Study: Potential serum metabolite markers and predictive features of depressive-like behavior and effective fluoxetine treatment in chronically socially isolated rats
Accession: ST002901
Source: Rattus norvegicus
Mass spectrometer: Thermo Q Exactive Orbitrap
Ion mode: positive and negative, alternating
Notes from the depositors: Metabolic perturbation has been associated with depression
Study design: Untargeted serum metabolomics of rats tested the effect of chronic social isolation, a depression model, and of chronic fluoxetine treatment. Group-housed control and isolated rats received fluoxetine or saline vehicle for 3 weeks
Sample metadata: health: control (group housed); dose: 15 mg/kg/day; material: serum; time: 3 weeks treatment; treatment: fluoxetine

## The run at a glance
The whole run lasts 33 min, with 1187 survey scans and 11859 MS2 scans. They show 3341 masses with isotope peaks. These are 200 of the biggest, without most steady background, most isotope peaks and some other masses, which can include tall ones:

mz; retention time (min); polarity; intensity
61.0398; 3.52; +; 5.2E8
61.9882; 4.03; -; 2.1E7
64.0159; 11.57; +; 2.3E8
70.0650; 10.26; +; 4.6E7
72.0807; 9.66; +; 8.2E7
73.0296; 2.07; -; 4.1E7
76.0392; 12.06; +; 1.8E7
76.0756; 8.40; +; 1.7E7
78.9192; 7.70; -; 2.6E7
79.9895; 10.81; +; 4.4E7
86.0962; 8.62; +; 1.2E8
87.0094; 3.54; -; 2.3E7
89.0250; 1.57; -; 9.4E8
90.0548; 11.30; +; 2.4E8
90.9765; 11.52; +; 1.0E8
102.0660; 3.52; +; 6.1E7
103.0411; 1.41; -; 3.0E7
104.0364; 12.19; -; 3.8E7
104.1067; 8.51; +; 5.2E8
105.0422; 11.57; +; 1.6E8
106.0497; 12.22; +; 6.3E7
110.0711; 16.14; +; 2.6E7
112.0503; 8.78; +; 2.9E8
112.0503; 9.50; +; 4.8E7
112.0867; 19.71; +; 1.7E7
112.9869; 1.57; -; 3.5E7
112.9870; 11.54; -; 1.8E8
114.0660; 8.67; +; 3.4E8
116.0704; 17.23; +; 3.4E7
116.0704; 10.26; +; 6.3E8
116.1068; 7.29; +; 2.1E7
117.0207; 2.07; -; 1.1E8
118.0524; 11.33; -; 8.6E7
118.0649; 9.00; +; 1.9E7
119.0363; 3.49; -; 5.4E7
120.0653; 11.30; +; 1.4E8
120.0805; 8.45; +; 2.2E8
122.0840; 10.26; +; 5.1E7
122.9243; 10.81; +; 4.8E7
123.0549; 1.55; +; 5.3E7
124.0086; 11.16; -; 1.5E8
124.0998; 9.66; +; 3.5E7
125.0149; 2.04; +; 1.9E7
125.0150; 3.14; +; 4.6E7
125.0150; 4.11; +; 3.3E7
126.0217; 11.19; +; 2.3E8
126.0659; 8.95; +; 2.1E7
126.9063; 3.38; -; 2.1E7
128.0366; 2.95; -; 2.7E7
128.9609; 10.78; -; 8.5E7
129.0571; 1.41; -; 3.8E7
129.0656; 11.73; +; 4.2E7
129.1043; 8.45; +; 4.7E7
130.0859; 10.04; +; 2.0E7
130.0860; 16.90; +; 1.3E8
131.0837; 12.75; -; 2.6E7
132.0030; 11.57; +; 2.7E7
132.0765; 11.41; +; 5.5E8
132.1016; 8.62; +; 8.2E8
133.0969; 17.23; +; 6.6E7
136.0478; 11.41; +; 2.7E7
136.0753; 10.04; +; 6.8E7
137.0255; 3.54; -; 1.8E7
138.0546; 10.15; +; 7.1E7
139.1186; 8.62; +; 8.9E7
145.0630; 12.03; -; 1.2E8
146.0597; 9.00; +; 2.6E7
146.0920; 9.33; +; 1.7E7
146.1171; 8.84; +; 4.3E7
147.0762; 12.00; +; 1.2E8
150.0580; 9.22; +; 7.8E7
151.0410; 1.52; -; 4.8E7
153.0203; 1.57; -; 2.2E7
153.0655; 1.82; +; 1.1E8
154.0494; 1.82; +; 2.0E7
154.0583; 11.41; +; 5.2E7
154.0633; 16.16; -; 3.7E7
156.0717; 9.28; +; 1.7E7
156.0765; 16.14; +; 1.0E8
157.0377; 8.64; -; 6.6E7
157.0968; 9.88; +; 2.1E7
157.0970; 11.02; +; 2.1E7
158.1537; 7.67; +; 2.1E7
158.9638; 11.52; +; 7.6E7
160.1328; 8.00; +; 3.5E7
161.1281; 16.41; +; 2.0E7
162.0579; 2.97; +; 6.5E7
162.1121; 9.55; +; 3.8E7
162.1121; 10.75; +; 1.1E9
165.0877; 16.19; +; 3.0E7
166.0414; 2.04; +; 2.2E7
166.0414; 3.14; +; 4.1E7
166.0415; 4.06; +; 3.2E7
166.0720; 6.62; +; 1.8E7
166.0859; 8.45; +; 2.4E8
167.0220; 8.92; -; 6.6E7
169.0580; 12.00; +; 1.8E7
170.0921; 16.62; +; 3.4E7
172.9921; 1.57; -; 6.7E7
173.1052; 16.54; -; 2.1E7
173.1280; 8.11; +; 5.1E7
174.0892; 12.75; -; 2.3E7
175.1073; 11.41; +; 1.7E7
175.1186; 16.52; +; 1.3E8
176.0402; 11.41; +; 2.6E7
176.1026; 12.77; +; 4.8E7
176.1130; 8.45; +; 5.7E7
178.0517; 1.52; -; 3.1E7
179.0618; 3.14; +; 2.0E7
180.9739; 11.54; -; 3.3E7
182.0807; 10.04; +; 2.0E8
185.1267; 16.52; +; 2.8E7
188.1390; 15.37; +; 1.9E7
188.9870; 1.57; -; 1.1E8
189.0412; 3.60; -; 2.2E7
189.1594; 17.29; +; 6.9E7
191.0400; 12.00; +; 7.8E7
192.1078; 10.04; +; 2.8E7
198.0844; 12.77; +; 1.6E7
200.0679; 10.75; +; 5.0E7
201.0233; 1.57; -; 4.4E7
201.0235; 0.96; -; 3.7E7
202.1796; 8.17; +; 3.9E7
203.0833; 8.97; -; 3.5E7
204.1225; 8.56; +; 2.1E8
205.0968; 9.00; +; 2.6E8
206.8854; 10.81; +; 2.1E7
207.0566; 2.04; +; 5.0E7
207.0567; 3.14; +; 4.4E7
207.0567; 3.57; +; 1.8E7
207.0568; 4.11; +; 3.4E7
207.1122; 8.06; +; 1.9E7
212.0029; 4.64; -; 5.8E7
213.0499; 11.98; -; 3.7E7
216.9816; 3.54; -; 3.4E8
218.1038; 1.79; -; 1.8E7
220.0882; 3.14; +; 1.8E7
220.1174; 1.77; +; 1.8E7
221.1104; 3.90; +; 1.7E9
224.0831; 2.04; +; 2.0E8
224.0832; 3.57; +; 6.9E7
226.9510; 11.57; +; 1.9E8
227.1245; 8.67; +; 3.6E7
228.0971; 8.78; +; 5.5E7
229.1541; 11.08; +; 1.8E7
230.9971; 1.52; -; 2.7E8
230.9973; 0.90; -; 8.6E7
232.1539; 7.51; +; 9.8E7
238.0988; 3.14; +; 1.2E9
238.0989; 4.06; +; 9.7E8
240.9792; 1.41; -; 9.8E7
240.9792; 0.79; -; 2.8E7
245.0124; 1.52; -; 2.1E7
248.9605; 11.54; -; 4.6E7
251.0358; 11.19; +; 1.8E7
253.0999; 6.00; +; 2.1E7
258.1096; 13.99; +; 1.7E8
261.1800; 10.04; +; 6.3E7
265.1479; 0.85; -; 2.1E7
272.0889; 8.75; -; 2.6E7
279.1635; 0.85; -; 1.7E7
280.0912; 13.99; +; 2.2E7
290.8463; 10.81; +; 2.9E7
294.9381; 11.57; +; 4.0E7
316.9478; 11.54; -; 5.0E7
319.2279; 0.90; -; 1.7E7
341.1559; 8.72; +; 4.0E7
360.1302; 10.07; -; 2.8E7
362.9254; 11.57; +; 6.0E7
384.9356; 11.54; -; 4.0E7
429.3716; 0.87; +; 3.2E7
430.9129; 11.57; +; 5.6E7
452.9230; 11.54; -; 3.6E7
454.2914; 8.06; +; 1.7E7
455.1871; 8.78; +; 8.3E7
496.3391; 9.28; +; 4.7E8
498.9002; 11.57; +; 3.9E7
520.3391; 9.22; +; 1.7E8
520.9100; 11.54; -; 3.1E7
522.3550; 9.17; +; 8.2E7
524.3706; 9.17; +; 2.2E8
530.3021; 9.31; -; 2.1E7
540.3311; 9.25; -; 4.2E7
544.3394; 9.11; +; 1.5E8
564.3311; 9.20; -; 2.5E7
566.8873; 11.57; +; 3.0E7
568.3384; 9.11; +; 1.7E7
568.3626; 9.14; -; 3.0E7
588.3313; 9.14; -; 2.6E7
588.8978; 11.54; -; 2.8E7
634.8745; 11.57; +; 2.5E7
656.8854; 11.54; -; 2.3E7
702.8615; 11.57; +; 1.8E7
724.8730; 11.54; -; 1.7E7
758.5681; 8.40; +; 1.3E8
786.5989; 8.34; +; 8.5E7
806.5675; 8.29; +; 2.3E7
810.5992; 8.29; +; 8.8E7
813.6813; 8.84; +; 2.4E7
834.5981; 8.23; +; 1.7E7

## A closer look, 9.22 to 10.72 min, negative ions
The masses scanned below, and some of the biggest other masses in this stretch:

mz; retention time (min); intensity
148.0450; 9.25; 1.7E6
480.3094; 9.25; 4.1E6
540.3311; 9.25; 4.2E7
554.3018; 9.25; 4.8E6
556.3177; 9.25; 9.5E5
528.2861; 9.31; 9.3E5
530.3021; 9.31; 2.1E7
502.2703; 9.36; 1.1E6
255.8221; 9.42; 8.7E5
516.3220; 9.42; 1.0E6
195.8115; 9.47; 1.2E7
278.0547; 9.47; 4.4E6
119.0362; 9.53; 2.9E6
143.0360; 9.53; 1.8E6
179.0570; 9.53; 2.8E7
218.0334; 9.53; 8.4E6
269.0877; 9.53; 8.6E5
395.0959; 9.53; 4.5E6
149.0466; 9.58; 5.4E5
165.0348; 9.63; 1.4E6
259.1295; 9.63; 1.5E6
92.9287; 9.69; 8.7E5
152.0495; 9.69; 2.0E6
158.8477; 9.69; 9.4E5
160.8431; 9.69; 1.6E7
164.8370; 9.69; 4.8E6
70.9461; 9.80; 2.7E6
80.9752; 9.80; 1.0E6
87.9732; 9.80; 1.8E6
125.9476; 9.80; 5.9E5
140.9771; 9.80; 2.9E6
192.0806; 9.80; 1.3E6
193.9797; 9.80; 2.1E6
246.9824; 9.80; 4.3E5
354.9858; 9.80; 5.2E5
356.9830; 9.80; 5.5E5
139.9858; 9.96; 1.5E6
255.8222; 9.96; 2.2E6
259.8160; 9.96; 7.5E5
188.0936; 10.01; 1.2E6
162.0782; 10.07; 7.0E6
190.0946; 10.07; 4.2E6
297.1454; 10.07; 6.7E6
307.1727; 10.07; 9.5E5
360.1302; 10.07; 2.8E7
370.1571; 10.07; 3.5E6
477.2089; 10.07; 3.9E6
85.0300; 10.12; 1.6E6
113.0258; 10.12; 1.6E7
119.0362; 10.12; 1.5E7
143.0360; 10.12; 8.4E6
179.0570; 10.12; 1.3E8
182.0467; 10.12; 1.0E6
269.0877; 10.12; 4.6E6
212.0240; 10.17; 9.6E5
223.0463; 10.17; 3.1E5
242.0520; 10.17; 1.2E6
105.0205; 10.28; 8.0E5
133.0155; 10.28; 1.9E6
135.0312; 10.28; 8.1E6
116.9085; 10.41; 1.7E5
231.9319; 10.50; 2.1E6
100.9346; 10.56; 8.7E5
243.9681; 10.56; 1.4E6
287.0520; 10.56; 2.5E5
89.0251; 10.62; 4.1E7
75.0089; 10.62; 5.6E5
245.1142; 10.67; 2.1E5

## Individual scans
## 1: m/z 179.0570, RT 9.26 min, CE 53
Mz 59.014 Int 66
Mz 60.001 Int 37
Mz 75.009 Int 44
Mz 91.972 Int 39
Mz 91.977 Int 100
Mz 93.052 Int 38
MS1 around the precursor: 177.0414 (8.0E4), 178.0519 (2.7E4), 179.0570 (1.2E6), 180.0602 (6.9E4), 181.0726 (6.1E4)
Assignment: Tentative composition C7H7N4O2-. This scan alone may not settle the call. Some main peaks are unassigned, so the spectrum may be mixed.

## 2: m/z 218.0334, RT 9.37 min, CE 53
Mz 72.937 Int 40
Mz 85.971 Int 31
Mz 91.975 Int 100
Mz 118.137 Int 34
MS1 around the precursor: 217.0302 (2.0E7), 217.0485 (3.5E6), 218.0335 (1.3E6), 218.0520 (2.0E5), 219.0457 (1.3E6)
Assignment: Likely inorganic or metal-containing ion. (p = 0.65)

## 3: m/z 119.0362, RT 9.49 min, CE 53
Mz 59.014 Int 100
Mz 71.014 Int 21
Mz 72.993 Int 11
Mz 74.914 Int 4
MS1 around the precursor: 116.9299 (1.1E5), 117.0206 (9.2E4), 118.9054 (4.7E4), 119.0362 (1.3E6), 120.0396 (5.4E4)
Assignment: Tentative composition C5H3N4-. Another ion of the same compound would help confirm this. Some main peaks are unassigned, so the spectrum may be mixed.

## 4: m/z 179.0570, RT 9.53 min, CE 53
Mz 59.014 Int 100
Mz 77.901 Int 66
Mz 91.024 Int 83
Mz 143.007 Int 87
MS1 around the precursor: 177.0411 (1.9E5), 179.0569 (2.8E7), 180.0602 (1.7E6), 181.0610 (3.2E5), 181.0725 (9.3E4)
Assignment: Tentative composition C7H7N4O2-. This scan alone may not settle the call. Some main peaks are unassigned, so the spectrum may be mixed.

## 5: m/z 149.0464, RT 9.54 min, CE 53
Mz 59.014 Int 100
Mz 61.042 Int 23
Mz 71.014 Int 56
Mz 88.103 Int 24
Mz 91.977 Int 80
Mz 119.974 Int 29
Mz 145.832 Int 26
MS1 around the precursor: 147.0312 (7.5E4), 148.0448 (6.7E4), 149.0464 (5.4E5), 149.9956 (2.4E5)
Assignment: Tentative composition C6H5N4O-. This scan alone may not settle the call.

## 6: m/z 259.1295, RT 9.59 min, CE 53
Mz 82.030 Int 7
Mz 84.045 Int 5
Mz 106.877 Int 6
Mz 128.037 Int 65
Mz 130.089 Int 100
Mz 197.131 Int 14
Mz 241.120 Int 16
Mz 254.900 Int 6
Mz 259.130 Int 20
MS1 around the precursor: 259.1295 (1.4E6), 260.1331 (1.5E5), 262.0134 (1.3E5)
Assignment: Ion formula C11H19N2O5-; adduct and structure open. (p = 0.97) Likely class: Carboxylic acids and derivatives. This scan alone may not settle the call.

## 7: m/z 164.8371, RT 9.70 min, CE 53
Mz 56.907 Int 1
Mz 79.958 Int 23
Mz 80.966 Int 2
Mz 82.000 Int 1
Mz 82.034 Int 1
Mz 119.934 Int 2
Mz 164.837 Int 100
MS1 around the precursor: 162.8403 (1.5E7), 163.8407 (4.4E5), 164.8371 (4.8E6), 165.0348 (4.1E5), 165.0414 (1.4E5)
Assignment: Likely inorganic or metal-containing ion. (p = 0.65)

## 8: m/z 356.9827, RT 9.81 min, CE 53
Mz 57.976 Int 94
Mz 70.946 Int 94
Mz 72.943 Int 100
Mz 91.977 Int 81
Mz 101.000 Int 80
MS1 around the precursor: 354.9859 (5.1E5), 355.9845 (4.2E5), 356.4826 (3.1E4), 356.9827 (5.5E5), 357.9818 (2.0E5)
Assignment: Likely inorganic or metal-containing ion. (p = 0.65)

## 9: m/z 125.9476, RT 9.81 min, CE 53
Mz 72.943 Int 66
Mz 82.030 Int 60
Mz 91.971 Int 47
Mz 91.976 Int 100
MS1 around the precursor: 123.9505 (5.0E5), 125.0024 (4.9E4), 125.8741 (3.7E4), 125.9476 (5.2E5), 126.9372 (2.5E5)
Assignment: Likely inorganic or metal-containing ion. (p = 0.65)

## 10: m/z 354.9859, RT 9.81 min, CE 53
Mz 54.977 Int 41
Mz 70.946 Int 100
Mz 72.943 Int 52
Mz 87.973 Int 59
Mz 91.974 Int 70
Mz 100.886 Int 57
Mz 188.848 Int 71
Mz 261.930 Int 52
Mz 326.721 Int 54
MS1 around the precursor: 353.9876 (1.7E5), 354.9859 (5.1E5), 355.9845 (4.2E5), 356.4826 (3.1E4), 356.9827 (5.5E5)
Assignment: Tentative composition C12H12BrN4O2S-. Some main peaks are unassigned, so the spectrum may be mixed.

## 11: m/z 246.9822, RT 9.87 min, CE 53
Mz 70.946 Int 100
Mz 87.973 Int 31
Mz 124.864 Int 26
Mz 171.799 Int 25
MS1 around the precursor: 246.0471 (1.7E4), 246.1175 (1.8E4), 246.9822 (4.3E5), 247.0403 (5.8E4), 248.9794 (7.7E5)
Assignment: Likely inorganic or metal-containing ion. (p = 0.65)

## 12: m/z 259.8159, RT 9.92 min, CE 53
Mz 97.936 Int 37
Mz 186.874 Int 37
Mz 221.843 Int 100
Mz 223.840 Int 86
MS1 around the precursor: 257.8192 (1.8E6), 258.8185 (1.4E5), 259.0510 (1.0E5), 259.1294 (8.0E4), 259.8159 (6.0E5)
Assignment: Likely inorganic or metal-containing ion. (p = 0.80)

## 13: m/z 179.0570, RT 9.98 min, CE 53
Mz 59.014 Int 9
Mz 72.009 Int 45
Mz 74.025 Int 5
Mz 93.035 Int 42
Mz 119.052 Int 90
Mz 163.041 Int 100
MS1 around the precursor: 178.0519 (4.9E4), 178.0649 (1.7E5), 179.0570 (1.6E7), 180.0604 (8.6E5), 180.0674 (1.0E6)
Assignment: Ion formula C7H7N4O2-; adduct and structure open. This scan alone may not settle the call. Some main peaks are unassigned, so the spectrum may be mixed.

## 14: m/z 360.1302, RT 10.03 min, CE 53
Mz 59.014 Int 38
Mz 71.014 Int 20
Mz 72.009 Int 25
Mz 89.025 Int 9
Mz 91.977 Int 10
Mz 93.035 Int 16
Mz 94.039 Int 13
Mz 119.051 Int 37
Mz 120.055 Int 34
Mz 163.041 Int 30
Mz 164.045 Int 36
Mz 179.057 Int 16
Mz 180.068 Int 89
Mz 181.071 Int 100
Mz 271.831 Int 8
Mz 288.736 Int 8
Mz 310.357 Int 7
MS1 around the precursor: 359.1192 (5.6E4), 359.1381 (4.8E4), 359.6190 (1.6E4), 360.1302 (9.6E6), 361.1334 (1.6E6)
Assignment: Mass differences fit C6H12O6 to 180.068.

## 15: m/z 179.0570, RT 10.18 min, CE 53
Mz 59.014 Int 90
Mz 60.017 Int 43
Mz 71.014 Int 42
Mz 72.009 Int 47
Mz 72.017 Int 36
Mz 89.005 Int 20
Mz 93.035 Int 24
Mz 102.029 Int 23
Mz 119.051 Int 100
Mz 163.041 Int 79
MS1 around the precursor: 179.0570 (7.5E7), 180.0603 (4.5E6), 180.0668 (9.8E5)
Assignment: Tentative composition C7H7N4O2-. This scan alone may not settle the call. Some main peaks are unassigned, so the spectrum may be mixed.

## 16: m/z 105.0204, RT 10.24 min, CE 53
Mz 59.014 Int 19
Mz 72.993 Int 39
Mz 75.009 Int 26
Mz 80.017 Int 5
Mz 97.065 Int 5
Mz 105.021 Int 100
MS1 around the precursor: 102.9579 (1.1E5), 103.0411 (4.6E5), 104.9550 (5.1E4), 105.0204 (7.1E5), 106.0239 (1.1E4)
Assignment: No annotation.

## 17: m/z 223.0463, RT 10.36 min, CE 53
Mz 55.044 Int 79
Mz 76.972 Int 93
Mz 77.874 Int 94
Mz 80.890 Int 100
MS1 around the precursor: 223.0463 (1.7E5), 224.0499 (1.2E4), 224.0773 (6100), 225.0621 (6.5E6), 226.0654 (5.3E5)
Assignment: Likely inorganic or metal-containing ion. (p = 0.65)

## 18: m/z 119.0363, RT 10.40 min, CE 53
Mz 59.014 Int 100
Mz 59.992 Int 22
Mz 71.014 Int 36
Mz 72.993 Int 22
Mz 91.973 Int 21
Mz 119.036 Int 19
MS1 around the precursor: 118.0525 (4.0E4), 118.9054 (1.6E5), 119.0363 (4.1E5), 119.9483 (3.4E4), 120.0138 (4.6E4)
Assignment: Possibly a dimer of the ion at 59.014.

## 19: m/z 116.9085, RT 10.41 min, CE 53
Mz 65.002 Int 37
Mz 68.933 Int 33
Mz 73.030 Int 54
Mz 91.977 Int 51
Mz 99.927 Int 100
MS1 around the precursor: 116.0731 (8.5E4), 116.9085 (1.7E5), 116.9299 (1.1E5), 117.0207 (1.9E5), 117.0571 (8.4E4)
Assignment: Likely inorganic or metal-containing ion. (p = 0.65) The spectrum may be mixed.

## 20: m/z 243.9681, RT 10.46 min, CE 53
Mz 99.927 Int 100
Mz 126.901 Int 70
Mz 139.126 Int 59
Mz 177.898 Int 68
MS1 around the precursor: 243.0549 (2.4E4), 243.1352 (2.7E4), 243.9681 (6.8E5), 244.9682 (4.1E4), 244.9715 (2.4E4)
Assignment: Likely inorganic or metal-containing ion. (p = 0.65)

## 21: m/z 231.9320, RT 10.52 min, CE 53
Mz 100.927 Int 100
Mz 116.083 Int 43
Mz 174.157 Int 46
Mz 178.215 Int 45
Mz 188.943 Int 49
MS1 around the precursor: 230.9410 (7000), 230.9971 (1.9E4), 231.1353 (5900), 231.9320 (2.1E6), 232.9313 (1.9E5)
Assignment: Likely inorganic or metal-containing ion. This scan alone may not settle the call. (p = 0.77)

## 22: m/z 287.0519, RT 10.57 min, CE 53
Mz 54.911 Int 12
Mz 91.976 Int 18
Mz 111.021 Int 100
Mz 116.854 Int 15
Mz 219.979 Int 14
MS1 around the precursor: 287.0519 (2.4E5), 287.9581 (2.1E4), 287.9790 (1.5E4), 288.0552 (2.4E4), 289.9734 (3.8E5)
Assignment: Likely inorganic or metal-containing ion. (p = 0.65)

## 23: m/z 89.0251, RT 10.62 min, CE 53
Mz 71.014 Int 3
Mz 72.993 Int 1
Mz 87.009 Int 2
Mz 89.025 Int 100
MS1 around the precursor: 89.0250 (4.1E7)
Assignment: Likely formula C3H6O3 ([M-H]-, ion C3H5O3-). (p = 0.84).
Chance of each structure for C3H6O3 [M-H]-: Lactic acid, CC(O)C(=O)O, p=0.17; 1,1-dihydroxypropan-2-one, CC(=O)C(O)O, p=0.08; Dihydroxyacetone, O=C(CO)CO, p=0.06; prop-2-ene-1,1,2-triol, C=C(O)C(O)O, p=0.05; 3,3-dihydroxypropanal, O=CCC(O)O, p=0.04; something else, p=0.60

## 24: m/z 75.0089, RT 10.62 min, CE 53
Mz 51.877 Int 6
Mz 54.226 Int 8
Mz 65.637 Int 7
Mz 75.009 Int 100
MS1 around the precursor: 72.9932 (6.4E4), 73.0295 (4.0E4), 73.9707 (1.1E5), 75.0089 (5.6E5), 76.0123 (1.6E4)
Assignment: Tentative composition C2H3O3-. Possibly formed in the source.

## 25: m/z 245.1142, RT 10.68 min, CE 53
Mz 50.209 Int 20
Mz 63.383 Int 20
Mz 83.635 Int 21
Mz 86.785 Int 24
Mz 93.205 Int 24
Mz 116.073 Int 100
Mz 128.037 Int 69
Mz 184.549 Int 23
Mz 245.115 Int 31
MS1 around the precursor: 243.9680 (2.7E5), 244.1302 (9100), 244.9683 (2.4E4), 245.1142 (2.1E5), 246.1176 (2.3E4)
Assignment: Ion formula C10H17N2O5-; adduct and structure open. This scan alone may not settle the call.

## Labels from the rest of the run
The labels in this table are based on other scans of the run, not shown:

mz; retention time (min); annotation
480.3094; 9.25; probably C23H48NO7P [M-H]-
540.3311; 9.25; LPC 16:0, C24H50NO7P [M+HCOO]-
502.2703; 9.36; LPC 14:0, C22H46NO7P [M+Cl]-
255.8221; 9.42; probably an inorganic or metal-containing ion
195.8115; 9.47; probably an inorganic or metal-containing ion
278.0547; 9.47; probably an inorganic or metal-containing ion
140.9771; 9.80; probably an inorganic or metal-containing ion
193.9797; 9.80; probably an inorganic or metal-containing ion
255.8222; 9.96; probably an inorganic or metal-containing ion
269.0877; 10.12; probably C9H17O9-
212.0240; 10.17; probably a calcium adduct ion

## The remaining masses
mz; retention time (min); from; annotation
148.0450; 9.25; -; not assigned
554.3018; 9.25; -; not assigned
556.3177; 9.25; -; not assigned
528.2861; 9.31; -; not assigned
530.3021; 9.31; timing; probably [M+Cl]- of the molecule that gives 540.3311 (LPC 16:0)
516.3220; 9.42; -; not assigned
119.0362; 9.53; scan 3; tentatively C5H3N4- (the spectrum may be mixed)
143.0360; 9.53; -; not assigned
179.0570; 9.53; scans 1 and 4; tentatively C7H7N4O2- (the spectrum may be mixed)
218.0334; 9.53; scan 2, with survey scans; probably an isotope peak of 215.0335
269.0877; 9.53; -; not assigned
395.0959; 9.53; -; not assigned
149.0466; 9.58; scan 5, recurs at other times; tentatively C6H5N4O- (perhaps background, or a peak's tail)
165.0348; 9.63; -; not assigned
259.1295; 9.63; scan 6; probably C11H19N2O5-
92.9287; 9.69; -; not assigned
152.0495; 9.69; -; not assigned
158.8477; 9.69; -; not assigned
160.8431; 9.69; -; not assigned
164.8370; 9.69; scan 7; probably an inorganic or metal-containing ion
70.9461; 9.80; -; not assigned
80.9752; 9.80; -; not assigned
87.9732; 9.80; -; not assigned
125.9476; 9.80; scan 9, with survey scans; probably an isotope peak of 123.9505
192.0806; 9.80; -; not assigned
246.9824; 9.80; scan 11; probably an inorganic or metal-containing ion
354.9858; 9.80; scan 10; tentatively C12H12BrN4O2S- (the spectrum may be mixed)
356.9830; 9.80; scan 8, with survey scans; probably an isotope peak of 354.9858
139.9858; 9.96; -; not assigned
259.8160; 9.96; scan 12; probably an inorganic or metal-containing ion
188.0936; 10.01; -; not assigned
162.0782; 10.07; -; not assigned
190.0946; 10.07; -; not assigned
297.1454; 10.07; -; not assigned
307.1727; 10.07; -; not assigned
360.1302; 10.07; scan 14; not assigned
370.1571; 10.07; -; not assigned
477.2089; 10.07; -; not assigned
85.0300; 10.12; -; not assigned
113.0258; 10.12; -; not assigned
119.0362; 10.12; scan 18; not assigned
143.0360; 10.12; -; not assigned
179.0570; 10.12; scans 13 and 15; probably C7H7N4O2- (the spectrum may be mixed)
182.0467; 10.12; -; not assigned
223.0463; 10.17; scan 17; probably an inorganic or metal-containing ion
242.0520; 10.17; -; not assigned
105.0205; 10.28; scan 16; not assigned
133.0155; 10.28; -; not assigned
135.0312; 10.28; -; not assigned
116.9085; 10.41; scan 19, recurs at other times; probably an inorganic or metal-containing ion (perhaps background, or a peak's tail)
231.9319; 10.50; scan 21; probably an inorganic or metal-containing ion
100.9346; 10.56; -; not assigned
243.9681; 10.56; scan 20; probably an inorganic or metal-containing ion
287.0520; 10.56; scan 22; probably an inorganic or metal-containing ion
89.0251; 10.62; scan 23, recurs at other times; probably C3H6O3 [M-H]- (perhaps background, or a peak's tail)
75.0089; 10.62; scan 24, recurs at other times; tentatively C2H3O3- (perhaps background, or a peak's tail)
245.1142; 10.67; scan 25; probably C10H17N2O5-

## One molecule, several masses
- At 9.25 min, 2 masses probably come from one molecule, LPC 16:0 (C24H50NO7P): 540.3311 [M+HCOO]- and 530.3021 [M+Cl]-.